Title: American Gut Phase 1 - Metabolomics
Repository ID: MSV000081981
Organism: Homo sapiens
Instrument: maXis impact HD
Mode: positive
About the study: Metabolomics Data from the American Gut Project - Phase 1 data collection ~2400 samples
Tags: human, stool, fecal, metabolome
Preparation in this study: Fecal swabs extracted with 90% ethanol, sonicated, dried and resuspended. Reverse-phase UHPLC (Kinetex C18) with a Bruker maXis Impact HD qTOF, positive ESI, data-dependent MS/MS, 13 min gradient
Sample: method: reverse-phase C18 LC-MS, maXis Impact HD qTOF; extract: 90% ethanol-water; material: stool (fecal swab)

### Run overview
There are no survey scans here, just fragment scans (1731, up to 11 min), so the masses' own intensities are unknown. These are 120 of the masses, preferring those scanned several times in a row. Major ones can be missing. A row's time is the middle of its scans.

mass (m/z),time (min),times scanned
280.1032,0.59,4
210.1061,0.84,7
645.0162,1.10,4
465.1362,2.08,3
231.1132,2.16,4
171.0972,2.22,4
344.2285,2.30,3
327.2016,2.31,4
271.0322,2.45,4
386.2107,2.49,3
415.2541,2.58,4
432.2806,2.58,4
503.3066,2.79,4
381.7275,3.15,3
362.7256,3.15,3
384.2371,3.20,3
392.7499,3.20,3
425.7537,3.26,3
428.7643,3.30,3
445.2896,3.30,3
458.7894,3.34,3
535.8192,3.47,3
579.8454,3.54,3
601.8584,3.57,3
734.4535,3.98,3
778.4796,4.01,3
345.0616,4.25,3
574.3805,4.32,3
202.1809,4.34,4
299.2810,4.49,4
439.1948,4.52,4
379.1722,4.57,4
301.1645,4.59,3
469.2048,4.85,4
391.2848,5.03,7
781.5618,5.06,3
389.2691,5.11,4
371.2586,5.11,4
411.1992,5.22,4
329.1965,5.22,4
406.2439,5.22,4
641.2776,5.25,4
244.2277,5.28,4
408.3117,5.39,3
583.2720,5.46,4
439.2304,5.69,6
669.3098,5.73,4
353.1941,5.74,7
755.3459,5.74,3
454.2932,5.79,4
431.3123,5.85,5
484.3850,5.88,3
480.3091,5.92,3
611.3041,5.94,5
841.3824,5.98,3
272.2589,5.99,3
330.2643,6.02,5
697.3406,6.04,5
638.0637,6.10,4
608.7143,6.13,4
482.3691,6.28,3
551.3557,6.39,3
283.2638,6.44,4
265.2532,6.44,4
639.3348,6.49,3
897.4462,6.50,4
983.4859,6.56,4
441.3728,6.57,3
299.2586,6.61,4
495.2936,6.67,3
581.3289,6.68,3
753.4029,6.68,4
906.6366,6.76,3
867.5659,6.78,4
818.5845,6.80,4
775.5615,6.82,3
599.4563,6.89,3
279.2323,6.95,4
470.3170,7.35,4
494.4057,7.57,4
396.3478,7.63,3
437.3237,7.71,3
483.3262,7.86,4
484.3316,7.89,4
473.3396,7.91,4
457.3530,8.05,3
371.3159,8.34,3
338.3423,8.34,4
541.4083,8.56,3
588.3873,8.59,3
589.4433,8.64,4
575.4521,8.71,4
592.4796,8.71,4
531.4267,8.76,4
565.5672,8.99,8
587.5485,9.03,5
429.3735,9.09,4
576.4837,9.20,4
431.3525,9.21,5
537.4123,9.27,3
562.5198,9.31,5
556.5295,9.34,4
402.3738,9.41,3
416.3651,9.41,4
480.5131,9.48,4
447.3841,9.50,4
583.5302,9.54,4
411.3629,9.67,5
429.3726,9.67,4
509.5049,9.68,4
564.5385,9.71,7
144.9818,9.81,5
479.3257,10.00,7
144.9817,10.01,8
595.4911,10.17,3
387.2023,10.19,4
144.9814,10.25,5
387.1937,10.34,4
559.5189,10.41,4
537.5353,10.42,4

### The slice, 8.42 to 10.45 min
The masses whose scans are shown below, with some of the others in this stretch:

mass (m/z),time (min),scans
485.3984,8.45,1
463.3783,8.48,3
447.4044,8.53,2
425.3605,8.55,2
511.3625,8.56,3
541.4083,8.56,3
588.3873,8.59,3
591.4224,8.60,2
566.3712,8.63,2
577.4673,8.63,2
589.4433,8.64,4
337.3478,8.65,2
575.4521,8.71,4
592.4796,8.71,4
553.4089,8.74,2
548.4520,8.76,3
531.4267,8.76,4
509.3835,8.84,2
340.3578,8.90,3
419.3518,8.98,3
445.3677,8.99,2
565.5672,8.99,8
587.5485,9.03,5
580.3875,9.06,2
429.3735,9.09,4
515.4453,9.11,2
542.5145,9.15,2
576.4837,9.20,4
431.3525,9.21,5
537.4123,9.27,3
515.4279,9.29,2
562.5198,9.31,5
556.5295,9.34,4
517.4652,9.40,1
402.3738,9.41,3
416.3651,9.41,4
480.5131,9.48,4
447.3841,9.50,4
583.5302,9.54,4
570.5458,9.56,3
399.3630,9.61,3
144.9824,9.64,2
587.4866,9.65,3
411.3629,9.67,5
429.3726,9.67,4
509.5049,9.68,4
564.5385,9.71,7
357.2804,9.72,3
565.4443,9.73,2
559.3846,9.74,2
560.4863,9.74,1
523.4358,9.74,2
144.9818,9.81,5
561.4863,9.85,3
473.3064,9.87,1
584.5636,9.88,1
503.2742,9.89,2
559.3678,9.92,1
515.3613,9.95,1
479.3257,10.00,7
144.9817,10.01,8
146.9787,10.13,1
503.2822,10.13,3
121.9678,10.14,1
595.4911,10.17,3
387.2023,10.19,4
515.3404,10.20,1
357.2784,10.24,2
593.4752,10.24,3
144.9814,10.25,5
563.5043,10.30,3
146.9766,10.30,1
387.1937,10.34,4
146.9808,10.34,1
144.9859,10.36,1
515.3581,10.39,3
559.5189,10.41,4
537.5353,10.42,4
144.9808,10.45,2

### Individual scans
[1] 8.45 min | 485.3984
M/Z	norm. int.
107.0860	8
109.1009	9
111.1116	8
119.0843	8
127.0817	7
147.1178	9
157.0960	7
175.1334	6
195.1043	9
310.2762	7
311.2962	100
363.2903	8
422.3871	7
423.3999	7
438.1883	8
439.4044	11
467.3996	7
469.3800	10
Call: Tentative composition C30H54NaO3+. This ion alone may not settle the call.

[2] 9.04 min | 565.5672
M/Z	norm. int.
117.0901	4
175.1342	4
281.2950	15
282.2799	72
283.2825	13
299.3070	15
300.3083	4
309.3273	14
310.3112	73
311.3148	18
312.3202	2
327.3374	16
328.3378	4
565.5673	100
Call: [M+H]+ of C36H72N2O2; probably N-[2-(hexadecanoylamino)ethyl]octadecanamide, CCCCCCCCCCCCCCCCCC(=O)NCCNC(=O)CCCCCCCCCCCCCCC or a near isomer. Class: Fatty Acyls.

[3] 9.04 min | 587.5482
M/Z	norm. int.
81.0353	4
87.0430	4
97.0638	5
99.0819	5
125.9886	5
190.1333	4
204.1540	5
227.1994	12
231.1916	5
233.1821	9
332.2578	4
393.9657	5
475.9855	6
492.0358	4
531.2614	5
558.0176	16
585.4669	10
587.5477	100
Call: Comes out with scan 2, and the two masses fit one molecule, C36H72N2O2, as [M+H]+ there and [M+Na]+ here. So this ion is probably C36H72N2NaO2+.

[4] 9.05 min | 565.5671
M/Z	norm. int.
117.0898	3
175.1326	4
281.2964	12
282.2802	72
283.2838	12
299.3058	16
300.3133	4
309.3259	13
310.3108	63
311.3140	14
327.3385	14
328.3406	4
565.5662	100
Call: [M+H]+ of C36H72N2O2; probably N-[2-(hexadecanoylamino)ethyl]octadecanamide, CCCCCCCCCCCCCCCCCC(=O)NCCNC(=O)CCCCCCCCCCCCCCC or a near isomer. Class: Fatty Acyls.

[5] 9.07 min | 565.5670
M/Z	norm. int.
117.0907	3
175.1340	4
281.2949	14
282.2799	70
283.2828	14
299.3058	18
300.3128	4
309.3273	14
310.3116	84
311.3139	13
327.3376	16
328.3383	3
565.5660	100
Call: Peaks explained: 327.3376 C20H43N2O+, 309.3273 C20H41N2+, 299.3058 C18H39N2O+, 282.2799 C18H36NO+. The ion is C36H73N2O2+. Class: Fatty Acyls.

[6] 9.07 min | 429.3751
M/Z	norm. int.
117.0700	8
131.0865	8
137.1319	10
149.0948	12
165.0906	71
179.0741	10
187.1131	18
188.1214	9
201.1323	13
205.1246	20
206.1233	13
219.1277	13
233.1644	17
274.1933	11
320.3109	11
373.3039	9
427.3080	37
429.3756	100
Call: Small ions: 137.1319 C10H17+, 117.0700 C9H9+.

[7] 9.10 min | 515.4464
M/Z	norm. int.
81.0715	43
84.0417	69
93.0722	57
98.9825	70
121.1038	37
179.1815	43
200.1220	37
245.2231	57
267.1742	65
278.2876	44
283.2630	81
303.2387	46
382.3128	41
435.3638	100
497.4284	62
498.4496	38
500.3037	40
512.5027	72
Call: Assigned product ions: 283.2630 C18H35O2+, 267.1742 C19H23O+. Tentative composition C34H59O3+.

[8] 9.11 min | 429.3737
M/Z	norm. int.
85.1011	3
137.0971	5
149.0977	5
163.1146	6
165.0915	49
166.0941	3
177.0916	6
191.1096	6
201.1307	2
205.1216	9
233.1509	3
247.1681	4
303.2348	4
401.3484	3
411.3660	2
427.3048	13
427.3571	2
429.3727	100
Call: The ion is C29H49O2+. A better scan would help confirm this.

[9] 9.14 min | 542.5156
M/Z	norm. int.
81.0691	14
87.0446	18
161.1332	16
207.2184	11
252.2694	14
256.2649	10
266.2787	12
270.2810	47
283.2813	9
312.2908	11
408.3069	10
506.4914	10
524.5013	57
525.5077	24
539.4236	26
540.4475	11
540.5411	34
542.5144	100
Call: The ion is C33H68NO4+.

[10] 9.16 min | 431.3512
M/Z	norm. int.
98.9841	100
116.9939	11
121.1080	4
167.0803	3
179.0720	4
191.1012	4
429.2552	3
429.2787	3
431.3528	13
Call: Tentative composition C28H47O3+. A better scan would help confirm this. Some main peaks are unassigned, so the spectrum may be mixed.

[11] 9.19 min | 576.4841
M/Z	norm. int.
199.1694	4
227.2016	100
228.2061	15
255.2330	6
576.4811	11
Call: The ion is C32H66NO7+. This ion alone may not settle the call.

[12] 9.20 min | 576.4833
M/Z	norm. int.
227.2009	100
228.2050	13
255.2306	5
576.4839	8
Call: [M+NH4]+ of C32H62O7; a weak lead is CCCCCCCCCCCC(=O)OCCOCCOCCOCCOC(=O)CCCCCCCCCCC or something close to it. Class: Glycerolipids.

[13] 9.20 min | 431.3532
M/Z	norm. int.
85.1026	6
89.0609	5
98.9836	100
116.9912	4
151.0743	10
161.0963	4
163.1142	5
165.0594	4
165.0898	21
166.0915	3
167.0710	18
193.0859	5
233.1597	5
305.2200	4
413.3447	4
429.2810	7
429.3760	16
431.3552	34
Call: Tentative composition C28H47O3+. A better scan would help confirm this. Some main peaks are unassigned, so the spectrum may be mixed.

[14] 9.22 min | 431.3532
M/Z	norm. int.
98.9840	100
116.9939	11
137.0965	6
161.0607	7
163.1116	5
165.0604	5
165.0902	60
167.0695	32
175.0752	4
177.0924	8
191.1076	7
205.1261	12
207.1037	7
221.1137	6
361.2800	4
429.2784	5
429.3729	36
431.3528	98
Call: Tentative composition C28H47O3+. A better scan would help confirm this.

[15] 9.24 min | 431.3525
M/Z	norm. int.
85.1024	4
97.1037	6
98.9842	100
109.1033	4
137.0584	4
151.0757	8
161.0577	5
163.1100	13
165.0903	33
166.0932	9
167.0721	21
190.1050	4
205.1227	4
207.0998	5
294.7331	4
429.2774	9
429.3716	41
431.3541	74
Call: Tentative composition C28H47O3+. A better scan would help confirm this. Some main peaks are unassigned, so the spectrum may be mixed.

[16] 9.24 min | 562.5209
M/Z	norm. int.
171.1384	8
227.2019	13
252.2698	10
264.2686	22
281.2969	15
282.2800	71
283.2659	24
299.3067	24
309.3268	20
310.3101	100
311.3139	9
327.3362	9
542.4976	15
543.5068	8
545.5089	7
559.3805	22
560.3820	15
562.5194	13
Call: The ion is C36H68NO3+. A better scan would help confirm this.

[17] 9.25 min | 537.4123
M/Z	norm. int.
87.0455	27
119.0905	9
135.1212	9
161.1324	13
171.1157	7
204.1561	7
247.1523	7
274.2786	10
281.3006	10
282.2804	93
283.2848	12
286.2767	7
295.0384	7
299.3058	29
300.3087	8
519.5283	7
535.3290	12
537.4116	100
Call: Tentative composition C30H58NaO6+. This ion alone may not settle the call.

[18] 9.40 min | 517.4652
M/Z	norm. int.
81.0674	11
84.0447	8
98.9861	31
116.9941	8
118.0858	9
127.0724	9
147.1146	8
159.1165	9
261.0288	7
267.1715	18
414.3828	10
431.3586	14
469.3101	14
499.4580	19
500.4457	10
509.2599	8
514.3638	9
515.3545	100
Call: Small ions: 159.1165 C12H15+, 118.0858 C5H12NO2+, 84.0447 C4H6NO+.

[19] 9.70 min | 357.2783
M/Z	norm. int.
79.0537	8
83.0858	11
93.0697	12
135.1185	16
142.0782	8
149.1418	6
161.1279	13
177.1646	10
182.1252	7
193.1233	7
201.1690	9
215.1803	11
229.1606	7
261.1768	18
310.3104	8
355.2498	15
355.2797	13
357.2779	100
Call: The ion is C24H37O2+. A better scan would help confirm this.

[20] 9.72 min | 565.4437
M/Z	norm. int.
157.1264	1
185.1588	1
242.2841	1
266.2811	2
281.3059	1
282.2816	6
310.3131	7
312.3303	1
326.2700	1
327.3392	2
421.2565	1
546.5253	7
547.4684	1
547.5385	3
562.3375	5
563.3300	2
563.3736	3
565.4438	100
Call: Tentative composition C32H62NaO6+. This ion alone may not settle the call.

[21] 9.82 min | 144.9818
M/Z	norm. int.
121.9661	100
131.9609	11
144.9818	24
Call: Reads as inorganic or metal-containing ion.

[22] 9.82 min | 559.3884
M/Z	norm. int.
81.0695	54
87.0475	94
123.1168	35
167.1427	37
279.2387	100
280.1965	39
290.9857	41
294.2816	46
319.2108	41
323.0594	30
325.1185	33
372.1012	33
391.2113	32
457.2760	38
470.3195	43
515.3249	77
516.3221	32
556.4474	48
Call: Small ions: 167.1427 C11H19O+, 123.1168 C9H15+, 81.0695 C6H9+.

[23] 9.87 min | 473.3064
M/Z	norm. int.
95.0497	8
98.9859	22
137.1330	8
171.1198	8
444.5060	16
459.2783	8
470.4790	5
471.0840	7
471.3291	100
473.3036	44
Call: Small ions: 137.1330 C10H17+, 95.0497 C6H7O+.

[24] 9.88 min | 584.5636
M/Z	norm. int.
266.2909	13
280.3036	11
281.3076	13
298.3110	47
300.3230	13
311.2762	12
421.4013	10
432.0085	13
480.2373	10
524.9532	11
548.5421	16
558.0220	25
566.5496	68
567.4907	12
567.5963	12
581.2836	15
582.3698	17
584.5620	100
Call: Losses from the precursor: 2 H2O to 548.5421. Tentative composition C36H74NO4+.

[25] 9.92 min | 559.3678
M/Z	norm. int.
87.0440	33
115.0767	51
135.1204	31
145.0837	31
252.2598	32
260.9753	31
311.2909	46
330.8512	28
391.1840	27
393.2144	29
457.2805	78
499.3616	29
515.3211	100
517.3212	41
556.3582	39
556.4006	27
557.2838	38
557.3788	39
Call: Losses from the precursor: C3H6 to 517.3212. Small ions: 87.0440 C4H7O2+.

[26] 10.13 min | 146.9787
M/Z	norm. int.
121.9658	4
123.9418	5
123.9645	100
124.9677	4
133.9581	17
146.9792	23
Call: Reads as inorganic or metal-containing ion.

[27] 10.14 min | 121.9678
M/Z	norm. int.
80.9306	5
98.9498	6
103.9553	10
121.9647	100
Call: Reads as inorganic or metal-containing ion.

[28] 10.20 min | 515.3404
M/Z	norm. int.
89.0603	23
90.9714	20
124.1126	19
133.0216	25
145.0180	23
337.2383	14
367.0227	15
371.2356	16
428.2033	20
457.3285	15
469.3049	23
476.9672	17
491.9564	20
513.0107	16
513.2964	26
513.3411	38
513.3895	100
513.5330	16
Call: Small ions: 124.1126 C8H14N+, 89.0603 C4H9O2+. Possible markers: 89.0603 (polyethylene glycol unit).

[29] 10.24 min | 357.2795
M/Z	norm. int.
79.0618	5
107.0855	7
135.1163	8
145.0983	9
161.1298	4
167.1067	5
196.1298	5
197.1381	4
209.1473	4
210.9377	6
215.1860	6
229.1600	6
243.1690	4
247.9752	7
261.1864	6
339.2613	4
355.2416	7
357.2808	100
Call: Tentative composition C24H37O2+.

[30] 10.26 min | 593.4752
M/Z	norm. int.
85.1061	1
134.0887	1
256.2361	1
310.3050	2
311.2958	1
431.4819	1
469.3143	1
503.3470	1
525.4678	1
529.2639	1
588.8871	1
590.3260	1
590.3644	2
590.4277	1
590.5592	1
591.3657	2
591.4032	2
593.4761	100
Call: Tentative composition C34H66NaO6+. This ion alone may not settle the call.

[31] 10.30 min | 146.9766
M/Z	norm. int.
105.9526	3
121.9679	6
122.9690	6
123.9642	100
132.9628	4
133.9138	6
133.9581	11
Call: Reads as inorganic or metal-containing ion.

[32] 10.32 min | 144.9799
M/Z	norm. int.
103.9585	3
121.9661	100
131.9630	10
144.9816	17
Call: Reads as inorganic or metal-containing ion.

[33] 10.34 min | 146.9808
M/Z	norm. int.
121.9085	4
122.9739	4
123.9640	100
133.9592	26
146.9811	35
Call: Reads as inorganic or metal-containing ion.

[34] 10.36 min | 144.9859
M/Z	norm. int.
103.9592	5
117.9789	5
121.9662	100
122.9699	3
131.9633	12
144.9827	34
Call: Tentative composition C5H2N2NaS+. Some main peaks are unassigned, so the spectrum may be mixed.

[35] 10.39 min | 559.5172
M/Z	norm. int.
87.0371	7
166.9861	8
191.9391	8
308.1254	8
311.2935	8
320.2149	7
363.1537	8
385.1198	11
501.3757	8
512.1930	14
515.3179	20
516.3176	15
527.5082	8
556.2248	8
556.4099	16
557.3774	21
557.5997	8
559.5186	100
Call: Tentative composition C34H68N2NaO2+. This ion alone may not settle the call.

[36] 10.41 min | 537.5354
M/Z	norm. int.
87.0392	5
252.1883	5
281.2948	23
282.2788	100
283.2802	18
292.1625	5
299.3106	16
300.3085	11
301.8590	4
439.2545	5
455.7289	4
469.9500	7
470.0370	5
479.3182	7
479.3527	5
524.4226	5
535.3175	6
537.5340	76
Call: [M+H]+ of C34H68N2O2; a weak lead is N-[2-(hexadecanoylamino)ethyl]hexadecanamide, CCCCCCCCCCCCCCCC(=O)NCCNC(=O)CCCCCCCCCCCCCCC or something close to it. Class: Fatty Acyls. A better scan would help confirm this.

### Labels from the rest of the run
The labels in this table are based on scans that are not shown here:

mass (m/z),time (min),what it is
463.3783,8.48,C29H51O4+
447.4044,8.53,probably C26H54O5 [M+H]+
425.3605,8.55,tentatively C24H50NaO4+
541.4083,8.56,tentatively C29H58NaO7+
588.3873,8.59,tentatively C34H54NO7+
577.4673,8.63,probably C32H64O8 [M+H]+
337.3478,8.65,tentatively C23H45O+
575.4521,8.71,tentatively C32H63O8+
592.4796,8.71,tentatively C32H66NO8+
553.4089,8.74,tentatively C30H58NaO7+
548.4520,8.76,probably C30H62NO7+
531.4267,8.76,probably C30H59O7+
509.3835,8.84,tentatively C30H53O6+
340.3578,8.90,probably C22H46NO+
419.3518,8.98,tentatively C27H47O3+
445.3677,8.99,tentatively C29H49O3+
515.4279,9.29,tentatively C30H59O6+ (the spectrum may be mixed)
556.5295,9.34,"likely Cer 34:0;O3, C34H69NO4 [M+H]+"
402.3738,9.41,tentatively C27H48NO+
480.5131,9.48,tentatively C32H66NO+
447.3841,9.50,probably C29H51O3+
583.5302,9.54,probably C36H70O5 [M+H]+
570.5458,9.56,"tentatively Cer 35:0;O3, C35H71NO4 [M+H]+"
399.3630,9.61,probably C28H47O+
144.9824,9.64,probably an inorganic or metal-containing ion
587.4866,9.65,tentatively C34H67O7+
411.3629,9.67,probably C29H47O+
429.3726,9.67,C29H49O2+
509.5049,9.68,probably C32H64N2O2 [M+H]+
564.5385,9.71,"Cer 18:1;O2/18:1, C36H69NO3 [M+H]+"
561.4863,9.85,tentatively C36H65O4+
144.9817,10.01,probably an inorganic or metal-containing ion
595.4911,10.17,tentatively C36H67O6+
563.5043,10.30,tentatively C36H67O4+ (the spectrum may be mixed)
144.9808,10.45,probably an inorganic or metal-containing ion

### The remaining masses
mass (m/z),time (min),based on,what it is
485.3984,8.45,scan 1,tentatively C30H54NaO3+
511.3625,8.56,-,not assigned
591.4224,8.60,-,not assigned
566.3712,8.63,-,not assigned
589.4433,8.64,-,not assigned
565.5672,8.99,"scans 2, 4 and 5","likely N-[2-(hexadecanoylamino)ethyl]octadecanamide or an isomer, C36H72N2O2 [M+H]+, usually a lab contaminant"
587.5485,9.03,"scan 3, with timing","probably [M+Na]+ of the molecule that gives 565.5672 (likely N-[2-(hexadecanoylamino)ethyl]octadecanamide or an isomer), usually a lab contaminant"
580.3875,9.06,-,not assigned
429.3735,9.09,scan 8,probably C29H49O2+
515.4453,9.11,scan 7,tentatively C34H59O3+
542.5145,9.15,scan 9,probably C33H68NO4+
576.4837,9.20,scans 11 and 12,"tentatively CCCCCCCCCCCC(=O)OCCOCCOCCOCCOC(=O)CCCCCCCCCCC or an isomer, C32H62O7 [M+NH4]+, usually a lab contaminant"
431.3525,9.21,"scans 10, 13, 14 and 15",tentatively C28H47O3+ (the spectrum may be mixed)
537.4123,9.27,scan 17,tentatively C30H58NaO6+
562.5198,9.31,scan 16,probably C36H68NO3+
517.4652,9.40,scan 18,not assigned
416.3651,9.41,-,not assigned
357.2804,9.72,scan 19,probably C24H37O2+
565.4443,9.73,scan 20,tentatively C32H62NaO6+
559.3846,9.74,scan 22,not assigned
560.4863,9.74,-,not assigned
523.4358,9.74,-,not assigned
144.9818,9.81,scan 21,probably an inorganic or metal-containing ion
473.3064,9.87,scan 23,not assigned
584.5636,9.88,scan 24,tentatively C36H74NO4+
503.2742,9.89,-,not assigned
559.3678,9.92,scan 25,not assigned
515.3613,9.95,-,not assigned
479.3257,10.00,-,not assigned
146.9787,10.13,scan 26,probably an inorganic or metal-containing ion
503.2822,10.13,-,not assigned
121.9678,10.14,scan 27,probably an inorganic or metal-containing ion
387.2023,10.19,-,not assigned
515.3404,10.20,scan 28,not assigned
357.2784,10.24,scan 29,tentatively C24H37O2+
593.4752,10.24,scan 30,tentatively C34H66NaO6+
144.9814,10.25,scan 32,probably an inorganic or metal-containing ion
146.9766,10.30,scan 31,probably an inorganic or metal-containing ion
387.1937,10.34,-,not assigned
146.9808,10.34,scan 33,probably an inorganic or metal-containing ion
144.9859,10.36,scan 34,tentatively C5H2N2NaS+ (the spectrum may be mixed)
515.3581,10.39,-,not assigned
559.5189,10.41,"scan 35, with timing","probably [M+Na]+ of the molecule that gives 537.5353 (tentatively N-[2-(hexadecanoylamino)ethyl]hexadecanamide or an isomer), usually a lab contaminant"
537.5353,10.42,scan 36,"tentatively N-[2-(hexadecanoylamino)ethyl]hexadecanamide or an isomer, C34H68N2O2 [M+H]+, usually a lab contaminant"

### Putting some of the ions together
- At 8.99 min, 2 masses probably come from one molecule, likely N-[2-(hexadecanoylamino)ethyl]octadecanamide or an isomer (C36H72N2O2), usually a lab contaminant: 565.5672 [M+H]+ and 587.5485 [M+Na]+.
- At 10.42 min, 2 masses probably come from one molecule, tentatively N-[2-(hexadecanoylamino)ethyl]hexadecanamide or an isomer (C34H68N2O2), usually a lab contaminant: 537.5353 [M+H]+ and 559.5189 [M+Na]+.